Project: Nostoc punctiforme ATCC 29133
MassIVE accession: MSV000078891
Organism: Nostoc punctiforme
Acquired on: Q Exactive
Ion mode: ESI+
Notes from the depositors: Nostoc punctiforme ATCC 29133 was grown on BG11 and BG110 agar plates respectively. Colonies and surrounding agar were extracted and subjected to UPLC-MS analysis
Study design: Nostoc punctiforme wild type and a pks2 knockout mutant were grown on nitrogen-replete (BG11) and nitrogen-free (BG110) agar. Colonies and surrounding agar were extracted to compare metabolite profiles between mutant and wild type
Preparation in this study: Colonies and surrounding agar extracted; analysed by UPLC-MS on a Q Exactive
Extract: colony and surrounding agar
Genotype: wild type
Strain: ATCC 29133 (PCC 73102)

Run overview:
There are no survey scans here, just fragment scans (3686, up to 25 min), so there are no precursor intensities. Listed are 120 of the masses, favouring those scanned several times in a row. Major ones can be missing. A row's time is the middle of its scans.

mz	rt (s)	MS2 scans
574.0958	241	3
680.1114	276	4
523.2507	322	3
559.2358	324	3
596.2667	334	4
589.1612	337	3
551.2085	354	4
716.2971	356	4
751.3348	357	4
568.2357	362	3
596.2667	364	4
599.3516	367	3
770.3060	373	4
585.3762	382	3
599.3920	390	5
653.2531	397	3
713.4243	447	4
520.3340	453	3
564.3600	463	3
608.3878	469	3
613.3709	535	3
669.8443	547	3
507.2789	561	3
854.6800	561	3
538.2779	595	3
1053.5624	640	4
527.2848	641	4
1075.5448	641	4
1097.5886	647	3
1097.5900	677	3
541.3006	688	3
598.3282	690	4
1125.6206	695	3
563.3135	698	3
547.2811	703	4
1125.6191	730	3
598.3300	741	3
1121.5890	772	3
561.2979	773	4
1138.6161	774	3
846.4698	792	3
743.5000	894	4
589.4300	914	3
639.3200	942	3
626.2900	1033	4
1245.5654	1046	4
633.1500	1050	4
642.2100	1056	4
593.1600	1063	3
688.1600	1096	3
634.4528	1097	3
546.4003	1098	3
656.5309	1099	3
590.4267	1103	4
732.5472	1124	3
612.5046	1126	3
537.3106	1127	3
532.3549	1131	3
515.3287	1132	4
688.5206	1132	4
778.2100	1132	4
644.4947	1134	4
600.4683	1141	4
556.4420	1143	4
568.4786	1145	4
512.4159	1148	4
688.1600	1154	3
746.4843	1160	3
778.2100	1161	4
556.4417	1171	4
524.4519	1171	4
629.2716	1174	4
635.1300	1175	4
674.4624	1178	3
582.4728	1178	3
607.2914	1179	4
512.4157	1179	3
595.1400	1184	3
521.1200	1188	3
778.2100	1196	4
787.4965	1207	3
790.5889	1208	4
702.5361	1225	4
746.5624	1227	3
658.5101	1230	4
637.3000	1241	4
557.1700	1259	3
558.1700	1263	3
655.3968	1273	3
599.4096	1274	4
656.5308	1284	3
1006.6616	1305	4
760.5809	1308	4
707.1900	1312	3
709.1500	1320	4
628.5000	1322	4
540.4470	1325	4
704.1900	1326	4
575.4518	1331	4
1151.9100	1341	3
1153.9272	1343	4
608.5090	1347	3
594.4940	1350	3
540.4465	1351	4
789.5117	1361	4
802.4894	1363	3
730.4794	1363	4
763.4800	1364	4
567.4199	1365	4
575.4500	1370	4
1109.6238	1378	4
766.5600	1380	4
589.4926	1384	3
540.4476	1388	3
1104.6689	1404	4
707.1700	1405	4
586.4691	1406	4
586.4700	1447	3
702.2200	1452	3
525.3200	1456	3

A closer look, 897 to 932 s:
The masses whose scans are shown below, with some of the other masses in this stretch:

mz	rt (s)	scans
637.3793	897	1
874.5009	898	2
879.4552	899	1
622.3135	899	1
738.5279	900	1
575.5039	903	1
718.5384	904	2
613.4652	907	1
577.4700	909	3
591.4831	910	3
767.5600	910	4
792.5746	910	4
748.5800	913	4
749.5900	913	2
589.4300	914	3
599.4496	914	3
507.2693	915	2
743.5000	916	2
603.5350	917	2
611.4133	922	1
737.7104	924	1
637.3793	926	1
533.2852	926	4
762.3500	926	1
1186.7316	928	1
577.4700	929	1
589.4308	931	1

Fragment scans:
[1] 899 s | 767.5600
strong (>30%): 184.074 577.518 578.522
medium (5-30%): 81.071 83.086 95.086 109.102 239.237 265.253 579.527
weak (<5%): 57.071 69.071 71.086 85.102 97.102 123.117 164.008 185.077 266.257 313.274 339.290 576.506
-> Fragments with one fitting formula: 109.102 C8H13+, 95.086 C7H11+, 83.086 C6H11+, 81.071 C6H9+.

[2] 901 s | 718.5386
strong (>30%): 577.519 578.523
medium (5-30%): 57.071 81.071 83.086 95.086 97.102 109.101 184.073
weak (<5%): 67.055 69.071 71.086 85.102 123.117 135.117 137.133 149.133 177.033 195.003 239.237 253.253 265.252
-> Best ion formula, uncertain: C39H77NO8P+. A better scan would help confirm this. Estimated probability 0.89.
Peak formulas, by exact mass:
  577.519 C37H69O4+
  184.073 C5H15NO4P+
  109.101 C8H13+
  97.102 C7H13+
  95.086 C7H11+
  83.086 C6H11+
  81.071 C6H9+
  71.086 C5H11+
  69.071 C5H9+
  57.071 C4H9+

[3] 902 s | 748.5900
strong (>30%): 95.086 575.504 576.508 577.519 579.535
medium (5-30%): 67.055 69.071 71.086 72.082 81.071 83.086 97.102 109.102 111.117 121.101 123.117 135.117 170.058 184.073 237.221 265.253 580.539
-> Fragments with one fitting formula: 135.117 C10H15+, 123.117 C9H15+, 121.101 C9H13+, 111.117 C8H15+, 109.102 C8H13+, 97.102 C7H13+, 95.086 C7H11+, 83.086 C6H11+, 81.071 C6H9+, 72.082 C4H10N+, 71.086 C5H11+, 69.071 C5H9+, 67.055 C5H7+.

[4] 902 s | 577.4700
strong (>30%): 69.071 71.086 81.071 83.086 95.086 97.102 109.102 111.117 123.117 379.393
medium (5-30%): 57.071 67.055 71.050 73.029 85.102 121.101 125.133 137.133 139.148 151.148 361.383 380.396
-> [M+H]+ of C32H64O8; probably CC(O)CCCCCCCCCCCCCCCCCCCCCC(O)CCOC1OC(CO)C(O)C(O)C1O or a near isomer. Estimated probability 0.87.
Peak formulas, by exact mass:
  379.393 C26H51O+
  151.148 C11H19+
  139.148 C10H19+
  137.133 C10H17+
  125.133 C9H17+
  123.117 C9H15+
  121.101 C9H13+
  111.117 C8H15+
  109.102 C8H13+
  97.102 C7H13+
  95.086 C7H11+
  85.102 C6H13+
  83.086 C6H11+
  81.071 C6H9+
  73.029 C3H5O2+
  71.086 C5H11+
  71.050 C4H7O+
  69.071 C5H9+
  67.055 C5H7+
  57.071 C4H9+
Candidates for C32H64O8 [M+H]+, with the chance of each:
  CC(O)CCCCCCCCCCCCCCCCCCCCCC(O)CCOC1OC(CO)C(O)C(O)C1O, p=0.37
  something else, p=0.63

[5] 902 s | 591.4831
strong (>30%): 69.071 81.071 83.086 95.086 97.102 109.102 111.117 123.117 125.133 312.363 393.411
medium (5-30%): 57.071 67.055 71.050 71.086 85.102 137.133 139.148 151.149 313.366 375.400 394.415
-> Ion C33H67O8+, likely [M+H]+ of C33H66O8; structure open. Estimated probability 0.77.
Peak formulas, by exact mass:
  393.411 C27H53O+
  151.149 C11H19+
  139.148 C10H19+
  137.133 C10H17+
  125.133 C9H17+
  123.117 C9H15+
  111.117 C8H15+
  109.102 C8H13+
  97.102 C7H13+
  95.086 C7H11+
  85.102 C6H13+
  83.086 C6H11+
  81.071 C6H9+
  71.086 C5H11+
  71.050 C4H7O+
  69.071 C5H9+
  67.055 C5H7+
  57.071 C4H9+

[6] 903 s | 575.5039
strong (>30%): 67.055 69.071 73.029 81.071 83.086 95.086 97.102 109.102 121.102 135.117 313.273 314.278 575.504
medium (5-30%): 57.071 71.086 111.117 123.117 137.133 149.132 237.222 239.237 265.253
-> Best ion formula, uncertain: C37H67O4+. Estimated probability 0.81.
Peak formulas, by exact mass:
  575.504 C37H67O4+ (precursor)
  265.253 C18H33O+
  239.237 C16H31O+
  237.222 C16H29O+
  149.132 C11H17+
  137.133 C10H17+
  135.117 C10H15+
  123.117 C9H15+
  121.102 C9H13+
  111.117 C8H15+
  109.102 C8H13+
  97.102 C7H13+
  95.086 C7H11+
  83.086 C6H11+
  81.071 C6H9+
  73.029 C3H5O2+
  71.086 C5H11+
  69.071 C5H9+
  67.055 C5H7+
  57.071 C4H9+

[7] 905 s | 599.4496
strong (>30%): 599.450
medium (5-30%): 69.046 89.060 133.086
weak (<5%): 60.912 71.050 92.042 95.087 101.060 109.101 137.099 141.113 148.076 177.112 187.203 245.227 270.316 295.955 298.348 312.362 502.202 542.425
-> Ion formula C32H64NaO8+; adduct and structure open. Estimated probability 0.98. Likely class: Fatty Acyls. This ion alone may not settle the call.
Peak formulas, by exact mass:
  599.450 C32H64NaO8+ (precursor)
  245.227 C18H29+
  109.101 C8H13+
  101.060 C5H9O2+
  95.087 C7H11+

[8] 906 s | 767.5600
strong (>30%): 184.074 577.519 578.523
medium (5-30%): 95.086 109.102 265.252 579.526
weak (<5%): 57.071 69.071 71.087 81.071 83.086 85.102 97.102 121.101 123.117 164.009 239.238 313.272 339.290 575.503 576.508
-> Fragments with one fitting formula: 109.102 C8H13+, 95.086 C7H11+.

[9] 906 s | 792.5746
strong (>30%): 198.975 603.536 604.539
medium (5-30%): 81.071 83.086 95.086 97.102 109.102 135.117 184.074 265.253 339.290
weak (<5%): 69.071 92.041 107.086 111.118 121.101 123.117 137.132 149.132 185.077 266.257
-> Best ion formula, uncertain: C42H83NO10P+. Estimated probability 0.89.
Peak formulas, by exact mass:
  603.536 C39H71O4+
  339.290 C21H39O3+
  265.253 C18H33O+
  184.074 C5H15NO4P+
  135.117 C10H15+
  109.102 C8H13+
  97.102 C7H13+
  95.086 C7H11+
  83.086 C6H11+
  81.071 C6H9+

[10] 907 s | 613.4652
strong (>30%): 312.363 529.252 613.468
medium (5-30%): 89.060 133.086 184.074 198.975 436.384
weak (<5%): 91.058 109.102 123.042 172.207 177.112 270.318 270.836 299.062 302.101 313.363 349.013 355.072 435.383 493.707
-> Best ion formula, uncertain: C33H66NaO8+. This ion alone may not settle the call.

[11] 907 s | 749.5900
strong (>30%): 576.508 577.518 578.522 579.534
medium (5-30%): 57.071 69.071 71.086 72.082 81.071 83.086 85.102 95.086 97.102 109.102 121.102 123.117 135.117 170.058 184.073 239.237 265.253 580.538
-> Ranked ion formulas (unconfirmed): C40H81N2O10+, score 0.27. Fragments with one fitting formula: 135.117 C10H15+, 123.117 C9H15+, 121.102 C9H13+, 109.102 C8H13+, 97.102 C7H13+, 95.086 C7H11+, 85.102 C6H13+, 83.086 C6H11+, 81.071 C6H9+, 72.082 C4H10N+, 71.086 C5H11+, 69.071 C5H9+, 57.071 C4H9+.

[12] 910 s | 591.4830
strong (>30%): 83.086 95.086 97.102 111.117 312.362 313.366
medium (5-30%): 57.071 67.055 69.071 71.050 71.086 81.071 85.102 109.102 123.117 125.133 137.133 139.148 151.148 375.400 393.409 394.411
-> Ion C33H67O8+, likely [M+H]+ of C33H66O8; structure open. Estimated probability 0.77.
Peak formulas, by exact mass:
  393.409 C27H53O+
  151.148 C11H19+
  139.148 C10H19+
  137.133 C10H17+
  125.133 C9H17+
  123.117 C9H15+
  111.117 C8H15+
  109.102 C8H13+
  97.102 C7H13+
  95.086 C7H11+
  85.102 C6H13+
  83.086 C6H11+
  81.071 C6H9+
  71.086 C5H11+
  71.050 C4H7O+
  69.071 C5H9+
  67.055 C5H7+
  57.071 C4H9+

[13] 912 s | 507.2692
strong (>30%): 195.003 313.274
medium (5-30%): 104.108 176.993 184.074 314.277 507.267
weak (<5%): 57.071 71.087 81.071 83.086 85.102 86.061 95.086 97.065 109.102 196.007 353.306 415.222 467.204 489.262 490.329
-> Tentatively the lipid LPG 16:0 (C22H45O9P, [M+Na]+). Estimated probability 0.51.
Peak formulas, by exact mass:
  507.267 C22H45NaO9P+ (precursor)
  313.274 C19H37O3+
  195.003 C3H9NaO6P+
  176.993 C3H7NaO5P+

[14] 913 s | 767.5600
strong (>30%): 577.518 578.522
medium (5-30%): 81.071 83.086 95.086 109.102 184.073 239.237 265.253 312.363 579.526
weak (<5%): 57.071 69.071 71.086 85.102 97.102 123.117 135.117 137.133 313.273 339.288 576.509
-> Fragments with one fitting formula: 109.102 C8H13+, 95.086 C7H11+, 83.086 C6H11+, 81.071 C6H9+.

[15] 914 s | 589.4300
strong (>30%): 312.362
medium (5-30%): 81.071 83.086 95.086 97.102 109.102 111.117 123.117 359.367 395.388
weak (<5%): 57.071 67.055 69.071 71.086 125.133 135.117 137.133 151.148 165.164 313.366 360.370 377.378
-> Fragments with one fitting formula: 123.117 C9H15+, 111.117 C8H15+, 109.102 C8H13+, 97.102 C7H13+, 95.086 C7H11+, 83.086 C6H11+, 81.071 C6H9+.

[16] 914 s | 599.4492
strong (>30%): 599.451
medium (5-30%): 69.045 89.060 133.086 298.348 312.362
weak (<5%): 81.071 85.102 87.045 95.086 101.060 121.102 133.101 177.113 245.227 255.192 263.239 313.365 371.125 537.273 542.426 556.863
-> Ion formula C32H64NaO8+; adduct and structure open. This ion alone may not settle the call.

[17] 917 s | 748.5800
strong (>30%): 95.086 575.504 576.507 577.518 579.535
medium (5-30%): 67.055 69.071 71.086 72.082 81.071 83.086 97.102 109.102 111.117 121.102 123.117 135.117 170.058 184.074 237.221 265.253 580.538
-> Fragments with one fitting formula: 135.117 C10H15+, 123.117 C9H15+, 121.102 C9H13+, 111.117 C8H15+, 109.102 C8H13+, 97.102 C7H13+, 95.086 C7H11+, 83.086 C6H11+, 81.071 C6H9+, 72.082 C4H10N+, 71.086 C5H11+, 69.071 C5H9+, 67.055 C5H7+.

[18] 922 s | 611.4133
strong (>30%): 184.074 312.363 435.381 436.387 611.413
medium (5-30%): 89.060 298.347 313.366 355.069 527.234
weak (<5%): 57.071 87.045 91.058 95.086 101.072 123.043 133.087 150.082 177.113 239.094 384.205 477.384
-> Precursor loses C6H8O6 to 435.381. Fragments with one fitting formula: 89.060 C4H9O2+. Commonly read as 89.060 (polyethylene glycol unit), though other structures fit.

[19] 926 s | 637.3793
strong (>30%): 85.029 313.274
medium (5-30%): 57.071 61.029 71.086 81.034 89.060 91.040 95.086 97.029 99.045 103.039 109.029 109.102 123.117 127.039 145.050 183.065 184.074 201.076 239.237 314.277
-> Best ion formula, uncertain: C31H57O13+.
Peak formulas, by exact mass:
  313.274 C19H37O3+
  239.237 C16H31O+
  201.076 C9H13O5+
  183.065 C9H11O4+
  145.050 C6H9O4+
  127.039 C6H7O3+
  123.117 C9H15+
  109.102 C8H13+
  109.029 C6H5O2+
  103.039 C4H7O3+
  99.045 C5H7O2+
  97.029 C5H5O2+
  95.086 C7H11+
  91.040 C3H7O3+
  89.060 C4H9O2+
  85.029 C4H5O2+
  81.034 C5H5O+
  71.086 C5H11+
  61.029 C2H5O2+
  57.071 C4H9+

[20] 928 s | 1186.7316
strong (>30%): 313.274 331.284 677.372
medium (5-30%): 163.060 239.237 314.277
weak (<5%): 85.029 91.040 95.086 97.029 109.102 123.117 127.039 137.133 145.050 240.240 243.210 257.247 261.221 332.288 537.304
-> Best ion formula, uncertain: C58H108NO23+. Estimated probability 0.58.
Peak formulas, by exact mass:
  331.284 C19H39O4+
  313.274 C19H37O3+
  239.237 C16H31O+
  163.060 C6H11O5+
  145.050 C6H9O4+

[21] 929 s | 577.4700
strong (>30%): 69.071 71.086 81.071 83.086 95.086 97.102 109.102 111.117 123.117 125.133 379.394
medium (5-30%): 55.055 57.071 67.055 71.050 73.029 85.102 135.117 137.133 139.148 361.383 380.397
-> [M+H]+ of C32H64O8; probably CC(O)CCCCCCCCCCCCCCCCCCCCCC(O)CCOC1OC(CO)C(O)C(O)C1O or a near isomer. Estimated probability 0.87.
Peak formulas, by exact mass:
  379.394 C26H51O+
  139.148 C10H19+
  137.133 C10H17+
  135.117 C10H15+
  125.133 C9H17+
  123.117 C9H15+
  111.117 C8H15+
  109.102 C8H13+
  97.102 C7H13+
  95.086 C7H11+
  85.102 C6H13+
  83.086 C6H11+
  81.071 C6H9+
  73.029 C3H5O2+
  71.086 C5H11+
  71.050 C4H7O+
  69.071 C5H9+
  67.055 C5H7+
  57.071 C4H9+
  55.055 C4H7+
Candidates for C32H64O8 [M+H]+, with the chance of each:
  CC(O)CCCCCCCCCCCCCCCCCCCCCC(O)CCOC1OC(CO)C(O)C(O)C1O, p=0.37
  something else, p=0.63

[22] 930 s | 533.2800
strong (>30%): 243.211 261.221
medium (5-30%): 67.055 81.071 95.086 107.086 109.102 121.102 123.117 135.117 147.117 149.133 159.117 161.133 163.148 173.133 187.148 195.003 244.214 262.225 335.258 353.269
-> Fragments with one fitting formula: 173.133 C13H17+, 163.148 C12H19+, 161.133 C12H17+, 159.117 C12H15+, 149.133 C11H17+, 147.117 C11H15+, 135.117 C10H15+, 123.117 C9H15+, 121.102 C9H13+, 109.102 C8H13+, 107.086 C8H11+, 95.086 C7H11+, 81.071 C6H9+, 67.055 C5H7+.

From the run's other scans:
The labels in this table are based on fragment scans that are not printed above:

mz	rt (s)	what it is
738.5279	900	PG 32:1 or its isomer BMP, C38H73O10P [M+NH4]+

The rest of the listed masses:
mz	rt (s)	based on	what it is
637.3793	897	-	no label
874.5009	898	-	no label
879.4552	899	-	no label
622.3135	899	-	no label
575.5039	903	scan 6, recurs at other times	tentatively C37H67O4+ (perhaps background, or a peak's tail)
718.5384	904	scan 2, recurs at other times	tentatively C39H77NO8P+ (perhaps background, or a peak's tail)
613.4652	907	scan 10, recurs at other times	tentatively C33H66NaO8+ (perhaps background, or a peak's tail)
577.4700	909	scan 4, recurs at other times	likely CC(O)CCCCCCCCCCCCCCCCCCCCCC(O)CCOC1OC(CO)C(O)C(O)C1O or an isomer, C32H64O8 [M+H]+ (perhaps background, or a peak's tail)
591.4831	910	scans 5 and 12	probably C33H66O8 [M+H]+
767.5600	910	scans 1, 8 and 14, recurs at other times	no label (perhaps background, or a peak's tail)
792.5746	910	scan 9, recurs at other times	tentatively C42H83NO10P+ (perhaps background, or a peak's tail)
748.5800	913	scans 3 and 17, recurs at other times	no label (perhaps background, or a peak's tail)
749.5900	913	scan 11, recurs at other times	no label (perhaps background, or a peak's tail)
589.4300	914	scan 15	no label
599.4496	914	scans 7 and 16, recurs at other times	probably C32H64NaO8+ (perhaps background, or a peak's tail)
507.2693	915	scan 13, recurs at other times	tentatively LPG 16:0, C22H45O9P [M+Na]+ (perhaps background, or a peak's tail)
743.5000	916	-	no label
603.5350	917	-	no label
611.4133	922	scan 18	no label
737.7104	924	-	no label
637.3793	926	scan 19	tentatively C31H57O13+
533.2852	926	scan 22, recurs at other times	no label (perhaps background, or a peak's tail)
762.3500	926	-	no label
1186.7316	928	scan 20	tentatively C58H108NO23+
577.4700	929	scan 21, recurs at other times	likely CC(O)CCCCCCCCCCCCCCCCCCCCCC(O)CCOC1OC(CO)C(O)C(O)C1O or an isomer, C32H64O8 [M+H]+ (perhaps background, or a peak's tail)
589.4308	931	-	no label